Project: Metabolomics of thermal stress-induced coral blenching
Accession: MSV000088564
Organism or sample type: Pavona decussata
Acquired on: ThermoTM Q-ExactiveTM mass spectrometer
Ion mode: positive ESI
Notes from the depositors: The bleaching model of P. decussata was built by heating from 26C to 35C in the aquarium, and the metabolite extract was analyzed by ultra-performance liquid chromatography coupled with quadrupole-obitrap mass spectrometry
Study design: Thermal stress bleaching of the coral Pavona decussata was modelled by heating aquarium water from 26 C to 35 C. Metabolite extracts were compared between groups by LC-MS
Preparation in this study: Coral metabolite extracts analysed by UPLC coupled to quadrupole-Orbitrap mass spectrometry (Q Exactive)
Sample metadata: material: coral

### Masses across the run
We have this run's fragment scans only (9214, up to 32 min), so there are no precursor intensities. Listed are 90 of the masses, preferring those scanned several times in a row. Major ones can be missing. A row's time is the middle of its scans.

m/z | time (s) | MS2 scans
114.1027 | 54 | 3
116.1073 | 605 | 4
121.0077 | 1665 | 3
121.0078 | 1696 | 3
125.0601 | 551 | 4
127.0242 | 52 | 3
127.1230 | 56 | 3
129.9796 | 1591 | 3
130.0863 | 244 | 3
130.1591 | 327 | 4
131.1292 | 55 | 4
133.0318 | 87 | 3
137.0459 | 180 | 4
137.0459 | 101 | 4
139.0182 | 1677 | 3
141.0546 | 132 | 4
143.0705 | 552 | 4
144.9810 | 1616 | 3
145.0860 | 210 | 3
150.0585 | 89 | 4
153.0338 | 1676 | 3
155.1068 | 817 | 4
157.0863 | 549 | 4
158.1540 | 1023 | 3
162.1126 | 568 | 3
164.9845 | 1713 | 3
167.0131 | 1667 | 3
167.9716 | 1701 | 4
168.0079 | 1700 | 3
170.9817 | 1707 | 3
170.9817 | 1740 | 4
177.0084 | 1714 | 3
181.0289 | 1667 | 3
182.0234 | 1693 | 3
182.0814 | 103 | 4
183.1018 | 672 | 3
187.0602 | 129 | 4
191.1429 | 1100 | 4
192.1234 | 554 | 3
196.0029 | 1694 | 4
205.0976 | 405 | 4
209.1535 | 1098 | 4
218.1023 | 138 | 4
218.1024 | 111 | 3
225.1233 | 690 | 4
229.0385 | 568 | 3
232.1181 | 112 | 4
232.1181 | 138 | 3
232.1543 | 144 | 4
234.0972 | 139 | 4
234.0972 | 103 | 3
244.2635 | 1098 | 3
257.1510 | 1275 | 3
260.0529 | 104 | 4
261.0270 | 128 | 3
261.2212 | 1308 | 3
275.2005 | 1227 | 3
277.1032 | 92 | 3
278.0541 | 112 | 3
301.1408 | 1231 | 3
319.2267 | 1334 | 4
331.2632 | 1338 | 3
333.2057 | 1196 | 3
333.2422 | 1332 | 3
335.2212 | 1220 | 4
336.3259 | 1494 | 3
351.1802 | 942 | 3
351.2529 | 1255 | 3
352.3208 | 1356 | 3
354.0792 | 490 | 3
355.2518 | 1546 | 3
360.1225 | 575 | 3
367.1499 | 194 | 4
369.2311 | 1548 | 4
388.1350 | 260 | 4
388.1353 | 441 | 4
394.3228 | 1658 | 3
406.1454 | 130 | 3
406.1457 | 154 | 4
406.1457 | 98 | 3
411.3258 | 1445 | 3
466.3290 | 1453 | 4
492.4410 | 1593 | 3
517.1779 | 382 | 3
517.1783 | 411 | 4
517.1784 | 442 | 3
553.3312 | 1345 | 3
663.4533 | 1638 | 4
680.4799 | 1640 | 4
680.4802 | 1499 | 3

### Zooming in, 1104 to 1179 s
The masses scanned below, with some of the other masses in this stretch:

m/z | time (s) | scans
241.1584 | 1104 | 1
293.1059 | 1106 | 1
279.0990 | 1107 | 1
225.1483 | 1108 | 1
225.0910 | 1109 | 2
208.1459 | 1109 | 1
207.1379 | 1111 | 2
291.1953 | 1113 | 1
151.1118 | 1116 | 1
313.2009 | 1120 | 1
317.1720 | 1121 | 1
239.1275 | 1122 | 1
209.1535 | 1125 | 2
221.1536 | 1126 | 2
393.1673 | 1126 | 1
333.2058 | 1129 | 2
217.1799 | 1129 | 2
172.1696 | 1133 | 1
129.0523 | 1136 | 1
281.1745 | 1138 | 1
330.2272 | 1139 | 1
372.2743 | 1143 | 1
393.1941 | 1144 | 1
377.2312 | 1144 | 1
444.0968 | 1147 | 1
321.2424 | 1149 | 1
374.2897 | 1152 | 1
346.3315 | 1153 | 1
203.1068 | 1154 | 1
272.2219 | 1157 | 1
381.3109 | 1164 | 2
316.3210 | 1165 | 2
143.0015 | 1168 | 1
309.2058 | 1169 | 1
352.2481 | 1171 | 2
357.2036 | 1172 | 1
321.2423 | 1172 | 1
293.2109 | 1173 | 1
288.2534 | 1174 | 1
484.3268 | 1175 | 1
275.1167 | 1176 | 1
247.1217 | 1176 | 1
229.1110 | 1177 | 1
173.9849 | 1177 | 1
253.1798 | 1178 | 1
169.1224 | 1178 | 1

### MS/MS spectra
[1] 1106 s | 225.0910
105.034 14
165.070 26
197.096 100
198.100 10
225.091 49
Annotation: Ion formula C15H13O2+; adduct and structure open. (p = 1.00).
Peak assignments: 225.091 C15H13O2+ (precursor); 197.096 C14H13O+; 165.070 C13H9+; 105.034 C7H5O+

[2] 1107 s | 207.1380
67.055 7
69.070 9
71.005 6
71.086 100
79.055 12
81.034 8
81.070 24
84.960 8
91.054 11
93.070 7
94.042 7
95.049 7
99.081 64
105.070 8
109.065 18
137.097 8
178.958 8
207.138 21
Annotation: Ion formula C13H19O2+; adduct and structure open. (p = 0.99).
Peak assignments: 207.138 C13H19O2+ (precursor); 137.097 C9H13O+; 109.065 C7H9O+; 105.070 C8H9+; 99.081 C6H11O+; 95.049 C6H7O+; 93.070 C7H9+; 91.054 C7H7+; 81.070 C6H9+; 81.034 C5H5O+; 79.055 C6H7+; 71.086 C5H11+; 69.070 C5H9+; 67.055 C5H7+

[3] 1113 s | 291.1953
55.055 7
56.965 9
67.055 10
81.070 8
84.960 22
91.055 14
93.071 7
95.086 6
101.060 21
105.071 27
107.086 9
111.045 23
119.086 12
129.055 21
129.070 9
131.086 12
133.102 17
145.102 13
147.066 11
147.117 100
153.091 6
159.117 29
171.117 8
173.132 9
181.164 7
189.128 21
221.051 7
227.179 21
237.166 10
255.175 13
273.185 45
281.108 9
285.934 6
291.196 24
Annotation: Ion formula C18H27O3+; adduct and structure open. (p = 1.00).
Peak assignments: 291.196 C18H27O3+ (precursor); 273.185 C18H25O2+; 255.175 C18H23O+; 227.179 C17H23+; 189.128 C13H17O+; 173.132 C13H17+; 171.117 C13H15+; 159.117 C12H15+; 153.091 C9H13O2+; 147.117 C11H15+; 145.102 C11H13+; 133.102 C10H13+; 131.086 C10H11+; 129.070 C10H9+; 129.055 C6H9O3+; 119.086 C9H11+; 111.045 C6H7O2+; 107.086 C8H11+; 105.071 C8H9+; 101.060 C5H9O2+; 95.086 C7H11+; 93.071 C7H9+; 91.055 C7H7+; 81.070 C6H9+; 67.055 C5H7+; 55.055 C4H7+

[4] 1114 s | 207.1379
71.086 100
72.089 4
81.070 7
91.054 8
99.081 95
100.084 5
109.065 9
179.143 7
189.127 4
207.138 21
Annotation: Ion formula C13H19O2+; adduct and structure open. (p = 0.99).
Peak assignments: 207.138 C13H19O2+ (precursor); 189.127 C13H17O+; 179.143 C12H19O+; 109.065 C7H9O+; 99.081 C6H11O+; 91.054 C7H7+; 81.070 C6H9+; 71.086 C5H11+

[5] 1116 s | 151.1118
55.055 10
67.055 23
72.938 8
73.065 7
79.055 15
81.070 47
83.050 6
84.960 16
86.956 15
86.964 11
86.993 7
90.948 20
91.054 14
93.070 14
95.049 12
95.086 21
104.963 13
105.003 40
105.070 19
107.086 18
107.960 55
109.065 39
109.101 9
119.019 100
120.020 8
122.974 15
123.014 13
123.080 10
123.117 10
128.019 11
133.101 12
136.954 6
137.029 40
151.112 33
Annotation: Ion formula C10H15O+; adduct and structure open. Much of the strong signal is not assigned to this ion.

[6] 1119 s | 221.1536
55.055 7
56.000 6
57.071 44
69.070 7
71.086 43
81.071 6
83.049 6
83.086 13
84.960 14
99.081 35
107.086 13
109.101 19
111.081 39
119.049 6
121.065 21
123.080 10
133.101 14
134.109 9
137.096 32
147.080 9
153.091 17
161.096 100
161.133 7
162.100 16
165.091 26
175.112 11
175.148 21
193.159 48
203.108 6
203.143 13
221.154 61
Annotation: Ion formula C14H21O2+; adduct and structure open. (p = 1.00).
Peak assignments: 221.154 C14H21O2+ (precursor); 203.143 C14H19O+; 193.159 C13H21O+; 175.148 C13H19+; 175.112 C12H15O+; 165.091 C10H13O2+; 161.133 C12H17+; 161.096 C11H13O+; 153.091 C9H13O2+; 147.080 C10H11O+; 137.096 C9H13O+; 133.101 C10H13+; 123.080 C8H11O+; 121.065 C8H9O+; 119.049 C8H7O+; 111.081 C7H11O+; 109.101 C8H13+; 107.086 C8H11+; 99.081 C6H11O+; 83.086 C6H11+; 83.049 C5H7O+; 81.071 C6H9+; 71.086 C5H11+; 69.070 C5H9+; 57.071 C4H9+; 55.055 C4H7+

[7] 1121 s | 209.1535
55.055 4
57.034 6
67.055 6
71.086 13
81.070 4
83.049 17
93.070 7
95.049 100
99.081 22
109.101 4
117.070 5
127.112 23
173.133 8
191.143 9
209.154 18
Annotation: Ion formula C13H21O2+; adduct and structure open. (p = 0.99).
Peak assignments: 209.154 C13H21O2+ (precursor); 191.143 C13H19O+; 173.133 C13H17+; 127.112 C8H15O+; 109.101 C8H13+; 99.081 C6H11O+; 95.049 C6H7O+; 93.070 C7H9+; 83.049 C5H7O+; 81.070 C6H9+; 71.086 C5H11+; 67.055 C5H7+; 57.034 C3H5O+; 55.055 C4H7+

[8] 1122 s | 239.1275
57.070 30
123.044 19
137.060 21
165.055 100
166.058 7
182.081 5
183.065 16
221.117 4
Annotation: Likely formula C13H18O4 ([M+H]+, ion C13H19O4+). (p = 0.96).
Peak assignments: 221.117 C13H17O3+; 183.065 C9H11O4+; 165.055 C9H9O3+; 137.060 C8H9O2+; 123.044 C7H7O2+; 57.070 C4H9+

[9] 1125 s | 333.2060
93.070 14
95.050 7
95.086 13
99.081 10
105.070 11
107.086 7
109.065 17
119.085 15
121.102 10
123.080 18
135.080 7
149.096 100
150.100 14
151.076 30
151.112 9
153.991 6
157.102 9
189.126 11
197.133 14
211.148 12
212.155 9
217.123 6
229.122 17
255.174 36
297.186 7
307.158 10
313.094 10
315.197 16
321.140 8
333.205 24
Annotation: Ion formula C20H29O4+; adduct and structure open. (p = 1.00).
Peak assignments: 333.205 C20H29O4+ (precursor); 315.197 C20H27O3+; 297.186 C20H25O2+; 255.174 C18H23O+; 229.122 C15H17O2+; 217.123 C14H17O2+; 211.148 C16H19+; 197.133 C15H17+; 157.102 C12H13+; 151.112 C10H15O+; 151.076 C9H11O2+; 149.096 C10H13O+; 135.080 C9H11O+; 123.080 C8H11O+; 121.102 C9H13+; 119.085 C9H11+; 109.065 C7H9O+; 107.086 C8H11+; 105.070 C8H9+; 99.081 C6H11O+; 95.086 C7H11+; 95.050 C6H7O+; 93.070 C7H9+

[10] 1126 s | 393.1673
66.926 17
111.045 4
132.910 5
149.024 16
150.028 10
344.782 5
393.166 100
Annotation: Ion formula C22H26NaO5+; adduct and structure open. This ion alone may not settle the call.

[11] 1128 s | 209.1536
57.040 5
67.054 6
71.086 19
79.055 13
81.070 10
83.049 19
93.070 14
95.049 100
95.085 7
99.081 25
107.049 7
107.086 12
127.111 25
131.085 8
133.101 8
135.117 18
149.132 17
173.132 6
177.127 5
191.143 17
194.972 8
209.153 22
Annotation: Ion formula C13H21O2+; adduct and structure open. (p = 0.99).
Peak assignments: 209.153 C13H21O2+ (precursor); 191.143 C13H19O+; 177.127 C12H17O+; 173.132 C13H17+; 149.132 C11H17+; 135.117 C10H15+; 133.101 C10H13+; 131.085 C10H11+; 127.111 C8H15O+; 107.086 C8H11+; 107.049 C7H7O+; 99.081 C6H11O+; 95.085 C7H11+; 95.049 C6H7O+; 93.070 C7H9+; 83.049 C5H7O+; 81.070 C6H9+; 79.055 C6H7+; 71.086 C5H11+; 67.054 C5H7+

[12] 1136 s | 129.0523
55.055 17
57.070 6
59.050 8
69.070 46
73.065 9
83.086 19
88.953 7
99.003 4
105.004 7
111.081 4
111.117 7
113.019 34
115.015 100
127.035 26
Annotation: Tentative composition C4H10NaO3+. The call may need more than this one scan. Much of the strong signal is not assigned to this ion.

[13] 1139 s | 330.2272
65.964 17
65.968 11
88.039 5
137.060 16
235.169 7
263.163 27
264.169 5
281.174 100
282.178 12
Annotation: Tentative composition C17H32NO5+. This ion alone may not settle the call. (p = 0.67).
Peak assignments: 281.174 C16H25O4+; 235.169 C15H23O2+; 137.060 C8H9O2+

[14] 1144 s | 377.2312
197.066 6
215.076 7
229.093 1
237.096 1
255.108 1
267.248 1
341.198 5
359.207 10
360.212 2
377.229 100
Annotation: Tentative composition C20H34NaO5+. This ion alone may not settle the call.

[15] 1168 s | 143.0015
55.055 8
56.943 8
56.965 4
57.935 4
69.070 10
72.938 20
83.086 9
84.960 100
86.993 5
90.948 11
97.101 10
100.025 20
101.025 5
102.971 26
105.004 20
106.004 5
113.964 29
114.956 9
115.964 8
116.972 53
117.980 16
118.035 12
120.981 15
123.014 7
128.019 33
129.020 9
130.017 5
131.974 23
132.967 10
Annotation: Reads as inorganic or metal-containing ion. (p = 0.80)

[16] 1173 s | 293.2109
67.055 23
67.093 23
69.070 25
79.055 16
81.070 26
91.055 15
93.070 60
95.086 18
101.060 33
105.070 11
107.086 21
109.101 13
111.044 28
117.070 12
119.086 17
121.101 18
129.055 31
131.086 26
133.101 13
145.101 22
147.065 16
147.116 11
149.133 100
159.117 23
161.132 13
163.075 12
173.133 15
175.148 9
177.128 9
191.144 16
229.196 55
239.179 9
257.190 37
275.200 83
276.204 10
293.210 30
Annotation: A weak lead: FA 18:4;O, C18H28O3, [M+H]+. (p = 0.57).
Peak assignments: 293.210 C18H29O3+ (precursor); 275.200 C18H27O2+; 257.190 C18H25O+; 239.179 C18H23+; 229.196 C17H25+; 191.144 C13H19O+; 177.128 C12H17O+; 175.148 C13H19+; 173.133 C13H17+; 163.075 C10H11O2+; 161.132 C12H17+; 159.117 C12H15+; 149.133 C11H17+; 147.116 C11H15+; 145.101 C11H13+; 133.101 C10H13+; 131.086 C10H11+; 129.055 C6H9O3+; 121.101 C9H13+; 119.086 C9H11+; 117.070 C9H9+; 111.044 C6H7O2+; 109.101 C8H13+; 107.086 C8H11+; 105.070 C8H9+; 101.060 C5H9O2+; 95.086 C7H11+; 93.070 C7H9+; 91.055 C7H7+; 81.070 C6H9+; 79.055 C6H7+; 69.070 C5H9+; 67.055 C5H7+

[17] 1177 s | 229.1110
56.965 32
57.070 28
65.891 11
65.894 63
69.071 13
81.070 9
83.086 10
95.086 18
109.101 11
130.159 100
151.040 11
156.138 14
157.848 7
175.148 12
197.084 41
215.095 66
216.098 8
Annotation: Losses from the precursor: CH4O to 197.084. By mass alone: 109.101 C8H13+, 95.086 C7H11+, 83.086 C6H11+, 81.070 C6H9+, 69.071 C5H9+, 57.070 C4H9+. No confident formula. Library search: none.

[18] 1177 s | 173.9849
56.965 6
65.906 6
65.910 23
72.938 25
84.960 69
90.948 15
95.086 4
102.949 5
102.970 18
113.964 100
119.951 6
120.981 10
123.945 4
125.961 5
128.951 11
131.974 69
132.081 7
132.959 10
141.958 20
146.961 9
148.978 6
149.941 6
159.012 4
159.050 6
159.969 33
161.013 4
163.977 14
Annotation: Reads as inorganic or metal-containing ion. (p = 0.80)

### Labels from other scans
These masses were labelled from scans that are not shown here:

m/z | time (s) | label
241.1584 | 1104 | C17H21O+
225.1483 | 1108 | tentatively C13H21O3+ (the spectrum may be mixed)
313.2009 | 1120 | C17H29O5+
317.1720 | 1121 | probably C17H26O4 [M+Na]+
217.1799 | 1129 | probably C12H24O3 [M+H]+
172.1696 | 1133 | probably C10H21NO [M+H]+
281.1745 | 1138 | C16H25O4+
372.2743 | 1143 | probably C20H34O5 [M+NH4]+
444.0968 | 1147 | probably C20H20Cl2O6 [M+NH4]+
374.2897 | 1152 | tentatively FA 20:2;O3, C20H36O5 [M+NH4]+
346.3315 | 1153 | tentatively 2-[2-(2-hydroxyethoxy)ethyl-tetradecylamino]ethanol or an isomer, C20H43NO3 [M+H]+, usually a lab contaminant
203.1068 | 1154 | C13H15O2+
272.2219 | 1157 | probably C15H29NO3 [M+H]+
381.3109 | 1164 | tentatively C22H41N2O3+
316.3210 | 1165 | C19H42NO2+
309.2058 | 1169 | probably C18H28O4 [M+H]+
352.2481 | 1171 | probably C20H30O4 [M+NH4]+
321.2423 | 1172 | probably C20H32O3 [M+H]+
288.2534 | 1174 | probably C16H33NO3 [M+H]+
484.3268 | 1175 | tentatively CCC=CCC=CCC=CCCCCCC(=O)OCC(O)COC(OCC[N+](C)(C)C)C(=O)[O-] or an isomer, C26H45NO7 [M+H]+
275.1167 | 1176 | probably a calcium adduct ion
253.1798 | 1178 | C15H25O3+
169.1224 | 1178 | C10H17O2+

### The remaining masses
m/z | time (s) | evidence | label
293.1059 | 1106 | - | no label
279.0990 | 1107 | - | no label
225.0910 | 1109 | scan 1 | C15H13O2+
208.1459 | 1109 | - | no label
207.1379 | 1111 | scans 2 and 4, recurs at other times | C13H19O2+ (perhaps background, or a peak's tail)
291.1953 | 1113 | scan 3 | C18H27O3+
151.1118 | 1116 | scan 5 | probably C10H15O+ (the spectrum may be mixed)
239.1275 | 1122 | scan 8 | probably C13H18O4 [M+H]+
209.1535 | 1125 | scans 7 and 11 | C13H21O2+
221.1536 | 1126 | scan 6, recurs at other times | C14H21O2+ (perhaps background, or a peak's tail)
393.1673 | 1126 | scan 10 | probably C22H26NaO5+
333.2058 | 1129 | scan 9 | C20H29O4+
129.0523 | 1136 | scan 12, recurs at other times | tentatively C4H10NaO3+ (the spectrum may be mixed) (perhaps background, or a peak's tail)
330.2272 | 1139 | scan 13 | tentatively C17H32NO5+
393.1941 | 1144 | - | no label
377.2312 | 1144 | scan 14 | tentatively C20H34NaO5+
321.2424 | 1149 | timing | probably [M+H-2H2O]+ of the molecule that gives 374.2897 (tentatively FA 20:2;O3)
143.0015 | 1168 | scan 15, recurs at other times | probably an inorganic or metal-containing ion (perhaps background, or a peak's tail)
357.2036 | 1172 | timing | probably [M+Na]+ of the molecule that gives 352.2481 (C20H30O4)
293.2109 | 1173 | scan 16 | tentatively FA 18:4;O, C18H28O3 [M+H]+
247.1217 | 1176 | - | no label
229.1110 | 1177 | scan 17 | no label
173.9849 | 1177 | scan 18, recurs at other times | probably an inorganic or metal-containing ion (perhaps background, or a peak's tail)

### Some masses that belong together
- At 1152 s, 2 masses probably come from one molecule, tentatively FA 20:2;O3 (C20H36O5): 374.2897 [M+NH4]+ and 321.2424 [M+H-2H2O]+.
- At 1171 s, 2 masses probably come from one molecule, C20H30O4: 352.2481 [M+NH4]+ and 357.2036 [M+Na]+.